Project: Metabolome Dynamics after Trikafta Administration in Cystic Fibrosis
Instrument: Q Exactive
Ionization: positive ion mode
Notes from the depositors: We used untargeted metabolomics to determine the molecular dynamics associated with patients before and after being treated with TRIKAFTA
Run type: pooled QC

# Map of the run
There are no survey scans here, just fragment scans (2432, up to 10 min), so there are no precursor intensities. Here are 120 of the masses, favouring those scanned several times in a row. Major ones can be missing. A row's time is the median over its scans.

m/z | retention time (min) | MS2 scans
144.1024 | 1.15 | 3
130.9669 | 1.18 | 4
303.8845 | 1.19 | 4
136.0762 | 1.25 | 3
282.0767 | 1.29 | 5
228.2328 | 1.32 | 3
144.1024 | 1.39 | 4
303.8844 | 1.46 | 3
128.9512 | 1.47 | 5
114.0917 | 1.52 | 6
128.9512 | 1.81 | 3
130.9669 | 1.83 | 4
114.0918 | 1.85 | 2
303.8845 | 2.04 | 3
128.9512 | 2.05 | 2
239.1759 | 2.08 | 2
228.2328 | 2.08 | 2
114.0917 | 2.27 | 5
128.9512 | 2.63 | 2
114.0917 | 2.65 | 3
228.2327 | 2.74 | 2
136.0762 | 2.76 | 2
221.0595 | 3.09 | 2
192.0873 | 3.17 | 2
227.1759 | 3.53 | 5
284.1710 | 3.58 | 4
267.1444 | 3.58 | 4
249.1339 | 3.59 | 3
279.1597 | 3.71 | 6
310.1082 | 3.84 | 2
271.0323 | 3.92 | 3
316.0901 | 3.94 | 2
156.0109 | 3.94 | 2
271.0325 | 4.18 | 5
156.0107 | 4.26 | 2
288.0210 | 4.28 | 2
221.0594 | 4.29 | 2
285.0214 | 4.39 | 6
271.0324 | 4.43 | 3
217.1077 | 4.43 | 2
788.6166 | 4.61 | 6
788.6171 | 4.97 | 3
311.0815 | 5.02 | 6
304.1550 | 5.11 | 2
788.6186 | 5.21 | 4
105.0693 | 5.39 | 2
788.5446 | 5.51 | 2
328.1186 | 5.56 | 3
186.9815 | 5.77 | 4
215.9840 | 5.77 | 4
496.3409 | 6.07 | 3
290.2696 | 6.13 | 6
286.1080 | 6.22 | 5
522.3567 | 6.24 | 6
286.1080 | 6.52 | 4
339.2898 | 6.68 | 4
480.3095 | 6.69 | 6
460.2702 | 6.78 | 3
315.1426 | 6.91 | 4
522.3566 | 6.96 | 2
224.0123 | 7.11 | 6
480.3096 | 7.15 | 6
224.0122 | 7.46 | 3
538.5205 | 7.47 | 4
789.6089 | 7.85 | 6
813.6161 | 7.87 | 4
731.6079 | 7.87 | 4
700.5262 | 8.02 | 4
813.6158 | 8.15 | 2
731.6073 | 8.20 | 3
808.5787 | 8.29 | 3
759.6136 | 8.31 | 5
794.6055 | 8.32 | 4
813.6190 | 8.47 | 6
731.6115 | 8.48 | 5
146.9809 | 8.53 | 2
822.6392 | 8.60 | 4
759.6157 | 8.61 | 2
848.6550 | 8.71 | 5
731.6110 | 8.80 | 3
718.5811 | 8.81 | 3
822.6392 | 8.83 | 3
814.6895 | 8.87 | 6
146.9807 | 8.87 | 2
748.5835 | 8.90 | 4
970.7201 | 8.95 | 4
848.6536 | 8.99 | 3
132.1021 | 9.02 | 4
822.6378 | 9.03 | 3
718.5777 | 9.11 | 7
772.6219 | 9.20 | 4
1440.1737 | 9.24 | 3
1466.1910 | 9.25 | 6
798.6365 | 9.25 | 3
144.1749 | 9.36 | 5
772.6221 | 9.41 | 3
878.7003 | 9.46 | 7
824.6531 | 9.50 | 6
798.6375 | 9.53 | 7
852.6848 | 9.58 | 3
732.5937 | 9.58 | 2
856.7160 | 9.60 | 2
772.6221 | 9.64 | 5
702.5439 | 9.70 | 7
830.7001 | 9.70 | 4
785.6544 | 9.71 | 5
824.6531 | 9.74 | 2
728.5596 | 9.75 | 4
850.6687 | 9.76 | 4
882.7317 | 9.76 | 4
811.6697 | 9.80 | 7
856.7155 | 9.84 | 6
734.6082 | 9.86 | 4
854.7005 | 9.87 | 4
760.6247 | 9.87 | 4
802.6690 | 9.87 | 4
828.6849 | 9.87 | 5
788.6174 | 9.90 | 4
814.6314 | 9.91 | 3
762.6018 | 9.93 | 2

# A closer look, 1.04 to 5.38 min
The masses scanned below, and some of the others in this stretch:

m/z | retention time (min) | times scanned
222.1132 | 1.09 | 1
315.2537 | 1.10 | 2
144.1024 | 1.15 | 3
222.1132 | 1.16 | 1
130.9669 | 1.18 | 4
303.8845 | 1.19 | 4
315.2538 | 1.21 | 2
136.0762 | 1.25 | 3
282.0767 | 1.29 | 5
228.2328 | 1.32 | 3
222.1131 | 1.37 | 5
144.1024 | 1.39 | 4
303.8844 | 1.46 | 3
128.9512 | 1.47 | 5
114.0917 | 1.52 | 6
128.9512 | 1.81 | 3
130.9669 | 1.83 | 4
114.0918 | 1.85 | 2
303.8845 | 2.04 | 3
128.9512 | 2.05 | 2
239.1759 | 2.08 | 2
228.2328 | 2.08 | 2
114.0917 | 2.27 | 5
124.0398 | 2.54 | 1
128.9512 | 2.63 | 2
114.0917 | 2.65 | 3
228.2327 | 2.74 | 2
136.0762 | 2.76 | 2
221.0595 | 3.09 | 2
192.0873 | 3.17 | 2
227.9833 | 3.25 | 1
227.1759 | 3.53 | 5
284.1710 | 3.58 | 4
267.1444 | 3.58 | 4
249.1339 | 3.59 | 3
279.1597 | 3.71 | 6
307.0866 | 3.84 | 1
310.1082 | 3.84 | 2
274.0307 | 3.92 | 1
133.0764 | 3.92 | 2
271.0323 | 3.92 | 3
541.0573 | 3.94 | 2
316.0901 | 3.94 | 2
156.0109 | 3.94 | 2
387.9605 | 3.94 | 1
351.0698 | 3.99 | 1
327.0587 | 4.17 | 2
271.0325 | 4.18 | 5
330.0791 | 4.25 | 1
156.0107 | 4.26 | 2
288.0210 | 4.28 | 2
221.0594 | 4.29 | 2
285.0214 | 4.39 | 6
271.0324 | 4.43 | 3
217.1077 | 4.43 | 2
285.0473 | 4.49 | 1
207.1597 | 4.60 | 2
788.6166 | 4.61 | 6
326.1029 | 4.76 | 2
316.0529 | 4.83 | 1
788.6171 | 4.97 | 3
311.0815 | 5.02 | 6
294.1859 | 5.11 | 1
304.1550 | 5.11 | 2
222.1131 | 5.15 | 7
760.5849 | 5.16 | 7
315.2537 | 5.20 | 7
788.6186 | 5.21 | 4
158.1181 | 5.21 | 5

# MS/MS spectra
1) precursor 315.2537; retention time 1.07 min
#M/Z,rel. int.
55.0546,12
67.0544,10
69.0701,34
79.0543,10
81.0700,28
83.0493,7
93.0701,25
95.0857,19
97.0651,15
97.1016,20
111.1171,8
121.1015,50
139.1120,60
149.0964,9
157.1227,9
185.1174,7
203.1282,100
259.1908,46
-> Level 2: Dibutyl sebacate | C18H34O4 | [M+H]+ | CCCCOC(=O)CCCCCCCCC(=O)OCCCC. Compound class: Lipids and lipid-like molecules / Fatty Acyls.
Annotated peaks: 259.1908 C14H27O4+ (*OC(=O)CCCCCCCCC(=O)OCCCC); 203.1282 C10H19O4+; 185.1174 C10H17O3+; 157.1227 C9H17O2+ (*CCCCC(=O)OCCCC); 149.0964 C10H13O+; 139.1120 C9H15O+; 121.1015 C9H13+; 111.1171 C8H15+; 97.1016 C7H13+; 97.0651 C6H9O+; 95.0857 C7H11+; 93.0701 C7H9+; 83.0493 C5H7O+; 81.0700 C6H9+; 79.0543 C6H7+; 69.0701 C5H9+; 67.0544 C5H7+; 55.0546 C4H7+

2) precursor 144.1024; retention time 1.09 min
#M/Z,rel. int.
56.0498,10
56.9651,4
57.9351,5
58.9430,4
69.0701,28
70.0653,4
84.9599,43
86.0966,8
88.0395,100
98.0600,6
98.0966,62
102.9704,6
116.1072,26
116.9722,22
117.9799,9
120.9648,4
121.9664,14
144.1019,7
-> Ion formula C7H14NO2+; adduct and structure open.
Annotated peaks: 144.1019 C7H14NO2+ (precursor); 116.1072 C6H14NO+; 98.0966 C6H12N+; 98.0600 C5H8NO+; 88.0395 C3H6NO2+; 86.0966 C5H12N+; 70.0653 C4H8N+; 69.0701 C5H9+; 56.0498 C3H6N+

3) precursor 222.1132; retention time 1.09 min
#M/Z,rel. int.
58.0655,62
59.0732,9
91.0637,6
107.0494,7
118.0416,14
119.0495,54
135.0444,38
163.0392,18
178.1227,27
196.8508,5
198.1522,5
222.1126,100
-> Ion formula C12H16NO3+; adduct and structure open.
Annotated peaks: 222.1126 C12H16NO3+ (precursor); 178.1227 C11H16NO+; 163.0392 C9H7O3+; 135.0444 C8H7O2+; 119.0495 C8H7O+; 118.0416 C8H6O+•; 107.0494 C7H7O+; 58.0655 C3H8N+

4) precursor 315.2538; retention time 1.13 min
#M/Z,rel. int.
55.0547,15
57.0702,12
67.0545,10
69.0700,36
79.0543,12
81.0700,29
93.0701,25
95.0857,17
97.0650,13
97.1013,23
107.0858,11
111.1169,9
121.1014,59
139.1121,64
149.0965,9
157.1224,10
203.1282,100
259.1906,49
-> Level 2: Dibutyl sebacate | C18H34O4 | [M+H]+ | CCCCOC(=O)CCCCCCCCC(=O)OCCCC Regioisomers cannot be ruled out by MS2.
Annotated peaks: 259.1906 C14H27O4+ (*OC(=O)CCCCCCCCC(=O)OCCCC); 203.1282 C10H19O4+; 157.1224 C9H17O2+ (*CCCCC(=O)OCCCC); 149.0965 C10H13O+; 139.1121 C9H15O+; 121.1014 C9H13+; 111.1169 C8H15+; 107.0858 C8H11+; 97.1013 C7H13+; 97.0650 C6H9O+; 95.0857 C7H11+; 93.0701 C7H9+; 81.0700 C6H9+; 79.0543 C6H7+; 69.0700 C5H9+; 67.0545 C5H7+; 57.0702 C4H9+ (*CCCC); 55.0547 C4H7+

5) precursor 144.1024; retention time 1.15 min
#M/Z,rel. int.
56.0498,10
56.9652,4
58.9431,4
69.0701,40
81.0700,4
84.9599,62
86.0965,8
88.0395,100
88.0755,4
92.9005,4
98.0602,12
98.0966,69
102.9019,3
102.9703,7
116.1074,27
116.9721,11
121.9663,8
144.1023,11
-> Ion formula C7H14NO2+; adduct and structure open.
Annotated peaks: 144.1023 C7H14NO2+ (precursor); 116.1074 C6H14NO+; 98.0966 C6H12N+; 98.0602 C5H8NO+; 88.0395 C3H6NO2+; 86.0965 C5H12N+; 69.0701 C5H9+; 56.0498 C3H6N+

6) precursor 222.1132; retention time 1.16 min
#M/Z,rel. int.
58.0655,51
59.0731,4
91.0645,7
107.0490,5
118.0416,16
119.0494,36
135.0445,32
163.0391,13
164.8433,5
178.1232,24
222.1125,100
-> Ion formula C12H16NO3+; adduct and structure open.
Annotated peaks: 222.1125 C12H16NO3+ (precursor); 178.1232 C11H16NO+; 163.0391 C9H7O3+; 135.0445 C8H7O2+; 119.0494 C8H7O+; 118.0416 C8H6O+•; 107.0490 C7H7O+; 58.0655 C3H8N+

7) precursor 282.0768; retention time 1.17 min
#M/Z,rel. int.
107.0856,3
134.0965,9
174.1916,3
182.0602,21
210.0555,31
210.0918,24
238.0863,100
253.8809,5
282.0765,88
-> Ion C16H12NO4+, likely [M+H]+ of C16H11NO4; structure open.
Annotated peaks: 282.0765 C16H12NO4+ (precursor); 238.0863 C15H12NO2+; 210.0918 C14H12NO+; 210.0555 C13H8NO2+; 182.0602 C12H8NO+

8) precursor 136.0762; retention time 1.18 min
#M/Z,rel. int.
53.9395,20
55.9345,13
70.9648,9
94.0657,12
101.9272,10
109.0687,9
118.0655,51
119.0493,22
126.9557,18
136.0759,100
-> Ion formula C8H10NO+; adduct and structure open.
Annotated peaks: 136.0759 C8H10NO+ (precursor); 119.0493 C8H7O+; 118.0655 C8H8N+; 94.0657 C6H8N+

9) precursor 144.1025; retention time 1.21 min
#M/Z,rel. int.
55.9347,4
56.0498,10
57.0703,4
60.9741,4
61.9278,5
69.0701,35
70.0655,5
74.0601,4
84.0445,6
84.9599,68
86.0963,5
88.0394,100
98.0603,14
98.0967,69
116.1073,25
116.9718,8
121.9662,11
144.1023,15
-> Ion formula C7H14NO2+; adduct and structure open.
Annotated peaks: 144.1023 C7H14NO2+ (precursor); 116.1073 C6H14NO+; 98.0967 C6H12N+; 98.0603 C5H8NO+; 88.0394 C3H6NO2+; 86.0963 C5H12N+; 84.0445 C4H6NO+; 74.0601 C3H8NO+; 70.0655 C4H8N+; 69.0701 C5H9+; 57.0703 C4H9+; 56.0498 C3H6N+

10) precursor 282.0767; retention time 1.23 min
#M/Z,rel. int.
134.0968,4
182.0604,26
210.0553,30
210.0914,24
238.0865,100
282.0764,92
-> Tentative composition C16H12NO4+.
Annotated peaks: 282.0764 C16H12NO4+ (precursor); 238.0865 C15H12NO2+; 210.0914 C14H12NO+; 210.0553 C13H8NO2+; 182.0604 C12H8NO+

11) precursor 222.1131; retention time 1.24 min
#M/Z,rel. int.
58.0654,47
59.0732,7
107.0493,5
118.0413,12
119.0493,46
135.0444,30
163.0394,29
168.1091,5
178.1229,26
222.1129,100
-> Ion formula C12H16NO3+; adduct and structure open.
Annotated peaks: 222.1129 C12H16NO3+ (precursor); 178.1229 C11H16NO+; 163.0394 C9H7O3+; 135.0444 C8H7O2+; 119.0493 C8H7O+; 118.0413 C8H6O+•; 107.0493 C7H7O+; 58.0654 C3H8N+

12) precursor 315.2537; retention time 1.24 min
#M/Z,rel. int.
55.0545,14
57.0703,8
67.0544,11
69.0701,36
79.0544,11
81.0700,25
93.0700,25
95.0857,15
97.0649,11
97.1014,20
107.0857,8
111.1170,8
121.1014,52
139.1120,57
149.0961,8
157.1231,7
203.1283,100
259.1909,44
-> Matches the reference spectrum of Dibutyl sebacate. Formula C18H34O4, ion [M+H]+, structure CCCCOC(=O)CCCCCCCCC(=O)OCCCC. Stereochemistry is not determined.
Annotated peaks: 259.1909 C14H27O4+ (*OC(=O)CCCCCCCCC(=O)OCCCC); 203.1283 C10H19O4+; 157.1231 C9H17O2+ (*CCCCC(=O)OCCCC); 149.0961 C10H13O+; 139.1120 C9H15O+; 121.1014 C9H13+; 111.1170 C8H15+; 107.0857 C8H11+; 97.1014 C7H13+; 97.0649 C6H9O+; 95.0857 C7H11+; 93.0700 C7H9+; 81.0700 C6H9+; 79.0544 C6H7+; 69.0701 C5H9+; 67.0544 C5H7+; 57.0703 C4H9+ (*CCCC); 55.0545 C4H7+

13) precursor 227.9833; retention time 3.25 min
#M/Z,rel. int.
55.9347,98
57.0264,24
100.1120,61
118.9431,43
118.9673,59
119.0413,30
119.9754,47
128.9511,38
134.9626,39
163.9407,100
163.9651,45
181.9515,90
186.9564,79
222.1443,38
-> Likely inorganic or metal-containing ion.

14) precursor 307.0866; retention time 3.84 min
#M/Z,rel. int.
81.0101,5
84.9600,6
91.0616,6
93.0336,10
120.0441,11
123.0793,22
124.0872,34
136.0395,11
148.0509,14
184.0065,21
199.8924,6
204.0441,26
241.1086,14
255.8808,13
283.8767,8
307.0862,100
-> Likely Cc1cc(C)nc(NS(=O)(=O)c2ccc(NC=O)cc2)n1 (C13H14N4O3S, [M+H]+).
Possible structures for C13H14N4O3S [M+H]+ (probability): Cc1cc(C)nc(NS(=O)(=O)c2ccc(NC=O)cc2)n1 (70%); other (30%)
Annotated peaks: 307.0862 C13H15N4O3S+ (precursor); 241.1086 C13H13N4O+; 204.0441 C6H10N3O3S+; 184.0065 C7H6NO3S+ (*S(=O)(=O)c1ccc(NC=O)cc1); 148.0509 C7H6N3O+; 136.0395 C7H6NO2+; 124.0872 C6H10N3+ (*Nc1nc(C)cc(C)n1); 123.0793 C6H9N3+•; 120.0441 C7H6NO+ (*c1ccc(NC=O)cc1); 93.0336 C6H5O+

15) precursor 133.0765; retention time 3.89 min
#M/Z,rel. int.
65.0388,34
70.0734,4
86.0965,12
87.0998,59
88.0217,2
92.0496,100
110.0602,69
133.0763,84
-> Ion formula C8H9N2+; adduct and structure open.

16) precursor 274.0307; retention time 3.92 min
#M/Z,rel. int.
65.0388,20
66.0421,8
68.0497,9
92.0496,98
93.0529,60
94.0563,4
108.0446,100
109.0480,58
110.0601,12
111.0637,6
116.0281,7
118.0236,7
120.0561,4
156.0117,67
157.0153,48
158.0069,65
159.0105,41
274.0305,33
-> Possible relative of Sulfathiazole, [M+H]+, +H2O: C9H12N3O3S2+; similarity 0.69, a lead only. Small ions: 108.0446 C6H6NO+, 92.0496 C6H6N+, 68.0497 C4H6N+, 65.0388 C5H5+.

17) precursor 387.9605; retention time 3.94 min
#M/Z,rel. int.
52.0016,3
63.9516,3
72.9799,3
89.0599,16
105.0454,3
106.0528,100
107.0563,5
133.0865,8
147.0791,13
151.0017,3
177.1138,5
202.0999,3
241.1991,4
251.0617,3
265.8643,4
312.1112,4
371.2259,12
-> Small ions: 133.0865 C6H13O3+, 89.0599 C4H9O2+.

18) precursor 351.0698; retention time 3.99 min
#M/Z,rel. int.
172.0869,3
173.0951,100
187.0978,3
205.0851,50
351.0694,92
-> Formula candidates: C10H16N4O8P+, score 0.09.

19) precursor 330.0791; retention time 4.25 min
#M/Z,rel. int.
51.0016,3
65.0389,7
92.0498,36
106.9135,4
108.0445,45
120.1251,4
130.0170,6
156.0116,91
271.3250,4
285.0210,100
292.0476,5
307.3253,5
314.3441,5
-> Mass differences fit C2H7N to 285.0210. Small ions: 108.0445 C6H6NO+, 92.0498 C6H6N+, 65.0389 C5H5+.

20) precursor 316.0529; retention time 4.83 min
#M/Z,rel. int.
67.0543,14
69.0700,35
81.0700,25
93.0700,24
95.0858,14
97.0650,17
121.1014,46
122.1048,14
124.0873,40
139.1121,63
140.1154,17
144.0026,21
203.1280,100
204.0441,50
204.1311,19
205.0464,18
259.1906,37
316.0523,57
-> Small ions: 97.0650 C6H9O+, 95.0858 C7H11+, 93.0700 C7H9+, 81.0700 C6H9+, 69.0700 C5H9+, 67.0543 C5H7+.

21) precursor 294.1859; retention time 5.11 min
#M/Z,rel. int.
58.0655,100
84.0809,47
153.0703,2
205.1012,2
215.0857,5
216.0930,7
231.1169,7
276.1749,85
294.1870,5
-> Tentatively E-10-Hydroxyamitriptyline, CN(C)CCC=C1c2ccccc2CC(O)c2ccccc21 (C20H23NO, [M+H]+). Likely class: Dibenzocycloheptenes.
Possible structures for C20H23NO [M+H]+ (probability): E-10-Hydroxyamitriptyline, CN(C)CCC=C1c2ccccc2CC(O)c2ccccc21 (70%); CN(C)CCCC1(O)c2ccccc2C=Cc2ccccc21 (7%); other (23%)
Annotated peaks: 294.1870 C20H24NO+ (precursor); 276.1749 C20H22N+; 231.1169 C18H15+; 84.0809 C5H10N+; 58.0655 C3H8N+

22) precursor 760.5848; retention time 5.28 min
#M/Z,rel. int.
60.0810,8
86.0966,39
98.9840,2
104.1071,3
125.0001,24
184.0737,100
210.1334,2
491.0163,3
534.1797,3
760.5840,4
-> [M+H]+ of PC 34:1, C42H82NO8P (rule-based lipid annotation).
Annotated peaks: 760.5840 C42H83NO8P+ (precursor); 184.0737 C5H15NO4P+; 125.0001 C2H6O4P+; 86.0966 C5H12N+; 60.0810 C3H10N+

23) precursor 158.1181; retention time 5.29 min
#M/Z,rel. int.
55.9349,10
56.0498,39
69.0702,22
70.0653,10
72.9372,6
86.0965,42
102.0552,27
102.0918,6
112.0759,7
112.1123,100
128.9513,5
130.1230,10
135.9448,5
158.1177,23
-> Ion C8H16NO2+, likely [M+H]+ of C8H15NO2; structure open.
Possible structures for C8H15NO2 [M+H]+ (probability): 2-(ethenylamino)-4-methylpentanoic acid, C=CNC(CC(C)C)C(=O)O (13%); 2-methyl-4-(2-methylpropyl)-1,3-oxazolidin-5-one, CC(C)CC1NC(C)OC1=O (4%); other (83%)
Annotated peaks: 158.1177 C8H16NO2+ (precursor); 130.1230 C7H16NO+; 112.1123 C7H14N+; 112.0759 C6H10NO+; 102.0918 C5H12NO+; 102.0552 C4H8NO2+; 86.0965 C5H12N+; 70.0653 C4H8N+; 69.0702 C5H9+; 56.0498 C3H6N+

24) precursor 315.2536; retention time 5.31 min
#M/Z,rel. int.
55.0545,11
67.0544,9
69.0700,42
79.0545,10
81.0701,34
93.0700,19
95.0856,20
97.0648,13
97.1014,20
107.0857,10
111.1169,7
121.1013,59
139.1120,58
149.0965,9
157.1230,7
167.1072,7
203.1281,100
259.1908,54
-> Level 2: Dibutyl sebacate | C18H34O4 | [M+H]+ | CCCCOC(=O)CCCCCCCCC(=O)OCCCC.
Annotated peaks: 259.1908 C14H27O4+ (*OC(=O)CCCCCCCCC(=O)OCCCC); 203.1281 C10H19O4+; 167.1072 C10H15O2+; 157.1230 C9H17O2+ (*CCCCC(=O)OCCCC); 149.0965 C10H13O+; 139.1120 C9H15O+; 121.1013 C9H13+; 111.1169 C8H15+; 107.0857 C8H11+; 97.1014 C7H13+; 97.0648 C6H9O+; 95.0856 C7H11+; 93.0700 C7H9+; 81.0701 C6H9+; 79.0545 C6H7+; 69.0700 C5H9+; 67.0544 C5H7+; 55.0545 C4H7+

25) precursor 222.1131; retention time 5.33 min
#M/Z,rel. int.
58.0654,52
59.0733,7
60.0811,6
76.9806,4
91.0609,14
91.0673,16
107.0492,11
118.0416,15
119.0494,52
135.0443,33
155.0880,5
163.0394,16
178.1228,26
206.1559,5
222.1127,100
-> Ion formula C12H16NO3+; adduct and structure open.
Annotated peaks: 222.1127 C12H16NO3+ (precursor); 178.1228 C11H16NO+; 163.0394 C9H7O3+; 135.0443 C8H7O2+; 119.0494 C8H7O+; 118.0416 C8H6O+•; 107.0492 C7H7O+; 60.0811 C3H10N+; 58.0654 C3H8N+

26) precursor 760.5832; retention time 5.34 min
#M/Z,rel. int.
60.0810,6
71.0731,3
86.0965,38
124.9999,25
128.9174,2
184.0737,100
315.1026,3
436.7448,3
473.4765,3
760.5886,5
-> PC 34:1, C42H82NO8P, [M+H]+; phosphatidylcholine by its class-specific fragments.
Annotated peaks: 760.5886 C42H83NO8P+ (precursor); 184.0737 C5H15NO4P+; 124.9999 C2H6O4P+; 86.0965 C5H12N+; 60.0810 C3H10N+

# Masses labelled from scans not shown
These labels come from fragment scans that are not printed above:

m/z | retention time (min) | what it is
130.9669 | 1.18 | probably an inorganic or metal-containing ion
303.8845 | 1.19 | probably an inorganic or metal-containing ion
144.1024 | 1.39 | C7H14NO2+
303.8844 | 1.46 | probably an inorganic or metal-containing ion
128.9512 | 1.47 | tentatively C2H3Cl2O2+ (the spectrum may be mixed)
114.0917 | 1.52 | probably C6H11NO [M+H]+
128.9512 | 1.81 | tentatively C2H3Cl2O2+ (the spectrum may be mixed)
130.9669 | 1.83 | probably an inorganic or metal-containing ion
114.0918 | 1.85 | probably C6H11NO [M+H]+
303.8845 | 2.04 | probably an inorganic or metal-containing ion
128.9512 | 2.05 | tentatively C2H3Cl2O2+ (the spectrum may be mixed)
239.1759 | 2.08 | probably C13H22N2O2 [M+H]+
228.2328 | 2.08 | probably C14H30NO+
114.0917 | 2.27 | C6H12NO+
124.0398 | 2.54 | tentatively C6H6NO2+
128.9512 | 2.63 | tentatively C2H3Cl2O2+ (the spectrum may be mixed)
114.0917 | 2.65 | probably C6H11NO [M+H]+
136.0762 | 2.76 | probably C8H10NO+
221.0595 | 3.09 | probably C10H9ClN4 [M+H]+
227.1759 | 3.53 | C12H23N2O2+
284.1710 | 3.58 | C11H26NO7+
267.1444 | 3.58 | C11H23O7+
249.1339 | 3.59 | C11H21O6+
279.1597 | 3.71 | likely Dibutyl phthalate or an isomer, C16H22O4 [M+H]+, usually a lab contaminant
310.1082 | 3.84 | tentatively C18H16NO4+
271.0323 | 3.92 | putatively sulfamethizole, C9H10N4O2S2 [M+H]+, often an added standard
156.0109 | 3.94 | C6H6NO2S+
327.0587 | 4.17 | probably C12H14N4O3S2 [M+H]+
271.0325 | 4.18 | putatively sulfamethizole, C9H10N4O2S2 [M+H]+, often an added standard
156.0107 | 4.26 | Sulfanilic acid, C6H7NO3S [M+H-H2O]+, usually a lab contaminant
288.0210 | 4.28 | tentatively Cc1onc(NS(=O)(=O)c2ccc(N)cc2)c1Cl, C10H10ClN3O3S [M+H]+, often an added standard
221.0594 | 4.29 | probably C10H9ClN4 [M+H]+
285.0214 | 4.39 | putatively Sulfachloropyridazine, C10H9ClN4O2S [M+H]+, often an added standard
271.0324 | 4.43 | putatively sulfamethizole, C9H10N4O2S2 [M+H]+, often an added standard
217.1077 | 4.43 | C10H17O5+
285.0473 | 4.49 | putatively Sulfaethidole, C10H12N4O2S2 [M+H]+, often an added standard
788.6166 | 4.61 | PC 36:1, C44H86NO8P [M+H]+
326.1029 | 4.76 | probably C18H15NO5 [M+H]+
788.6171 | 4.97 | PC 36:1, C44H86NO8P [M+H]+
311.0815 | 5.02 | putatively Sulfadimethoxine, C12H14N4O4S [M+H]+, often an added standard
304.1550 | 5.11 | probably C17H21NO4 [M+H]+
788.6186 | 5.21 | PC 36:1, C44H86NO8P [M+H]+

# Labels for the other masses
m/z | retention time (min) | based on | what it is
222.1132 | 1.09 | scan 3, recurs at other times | C12H16NO3+ (perhaps background, or a peak's tail)
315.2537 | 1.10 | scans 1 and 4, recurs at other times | putatively Dibutyl sebacate, C18H34O4 [M+H]+, usually a lab contaminant (perhaps background, or a peak's tail)
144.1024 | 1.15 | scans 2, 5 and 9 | C7H14NO2+
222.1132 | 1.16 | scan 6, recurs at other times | C12H16NO3+ (perhaps background, or a peak's tail)
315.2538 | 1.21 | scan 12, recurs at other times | putatively Dibutyl sebacate, C18H34O4 [M+H]+, usually a lab contaminant (perhaps background, or a peak's tail)
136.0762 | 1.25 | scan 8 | C8H10NO+
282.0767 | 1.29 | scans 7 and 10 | probably C16H11NO4 [M+H]+
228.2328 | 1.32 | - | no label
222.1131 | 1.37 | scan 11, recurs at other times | C12H16NO3+ (perhaps background, or a peak's tail)
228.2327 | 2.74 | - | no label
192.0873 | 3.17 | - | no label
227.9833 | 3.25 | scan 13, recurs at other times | probably an inorganic or metal-containing ion (perhaps background, or a peak's tail)
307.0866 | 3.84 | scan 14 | likely Cc1cc(C)nc(NS(=O)(=O)c2ccc(NC=O)cc2)n1, C13H14N4O3S [M+H]+
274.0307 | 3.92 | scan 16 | no label
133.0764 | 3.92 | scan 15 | probably C8H9N2+
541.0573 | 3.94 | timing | probably [2M+H]+ of the molecule that gives 271.0323 (putatively sulfamethizole), often an added standard
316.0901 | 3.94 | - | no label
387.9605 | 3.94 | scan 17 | no label
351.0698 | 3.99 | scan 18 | no label
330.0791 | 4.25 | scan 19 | no label
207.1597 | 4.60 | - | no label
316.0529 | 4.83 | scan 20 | no label
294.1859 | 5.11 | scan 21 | tentatively E-10-Hydroxyamitriptyline, C20H23NO [M+H]+
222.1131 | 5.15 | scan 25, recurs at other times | C12H16NO3+ (perhaps background, or a peak's tail)
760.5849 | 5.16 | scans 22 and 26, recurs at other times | PC 34:1, C42H82NO8P [M+H]+ (perhaps background, or a peak's tail)
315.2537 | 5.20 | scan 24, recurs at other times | putatively Dibutyl sebacate, C18H34O4 [M+H]+, usually a lab contaminant (perhaps background, or a peak's tail)
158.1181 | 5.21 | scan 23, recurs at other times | probably C8H15NO2 [M+H]+ (perhaps background, or a peak's tail)

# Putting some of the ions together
- At 3.92 min, 2 masses probably come from one molecule, putatively sulfamethizole (C9H10N4O2S2), often an added standard: 271.0323 [M+H]+ and 541.0573 [2M+H]+.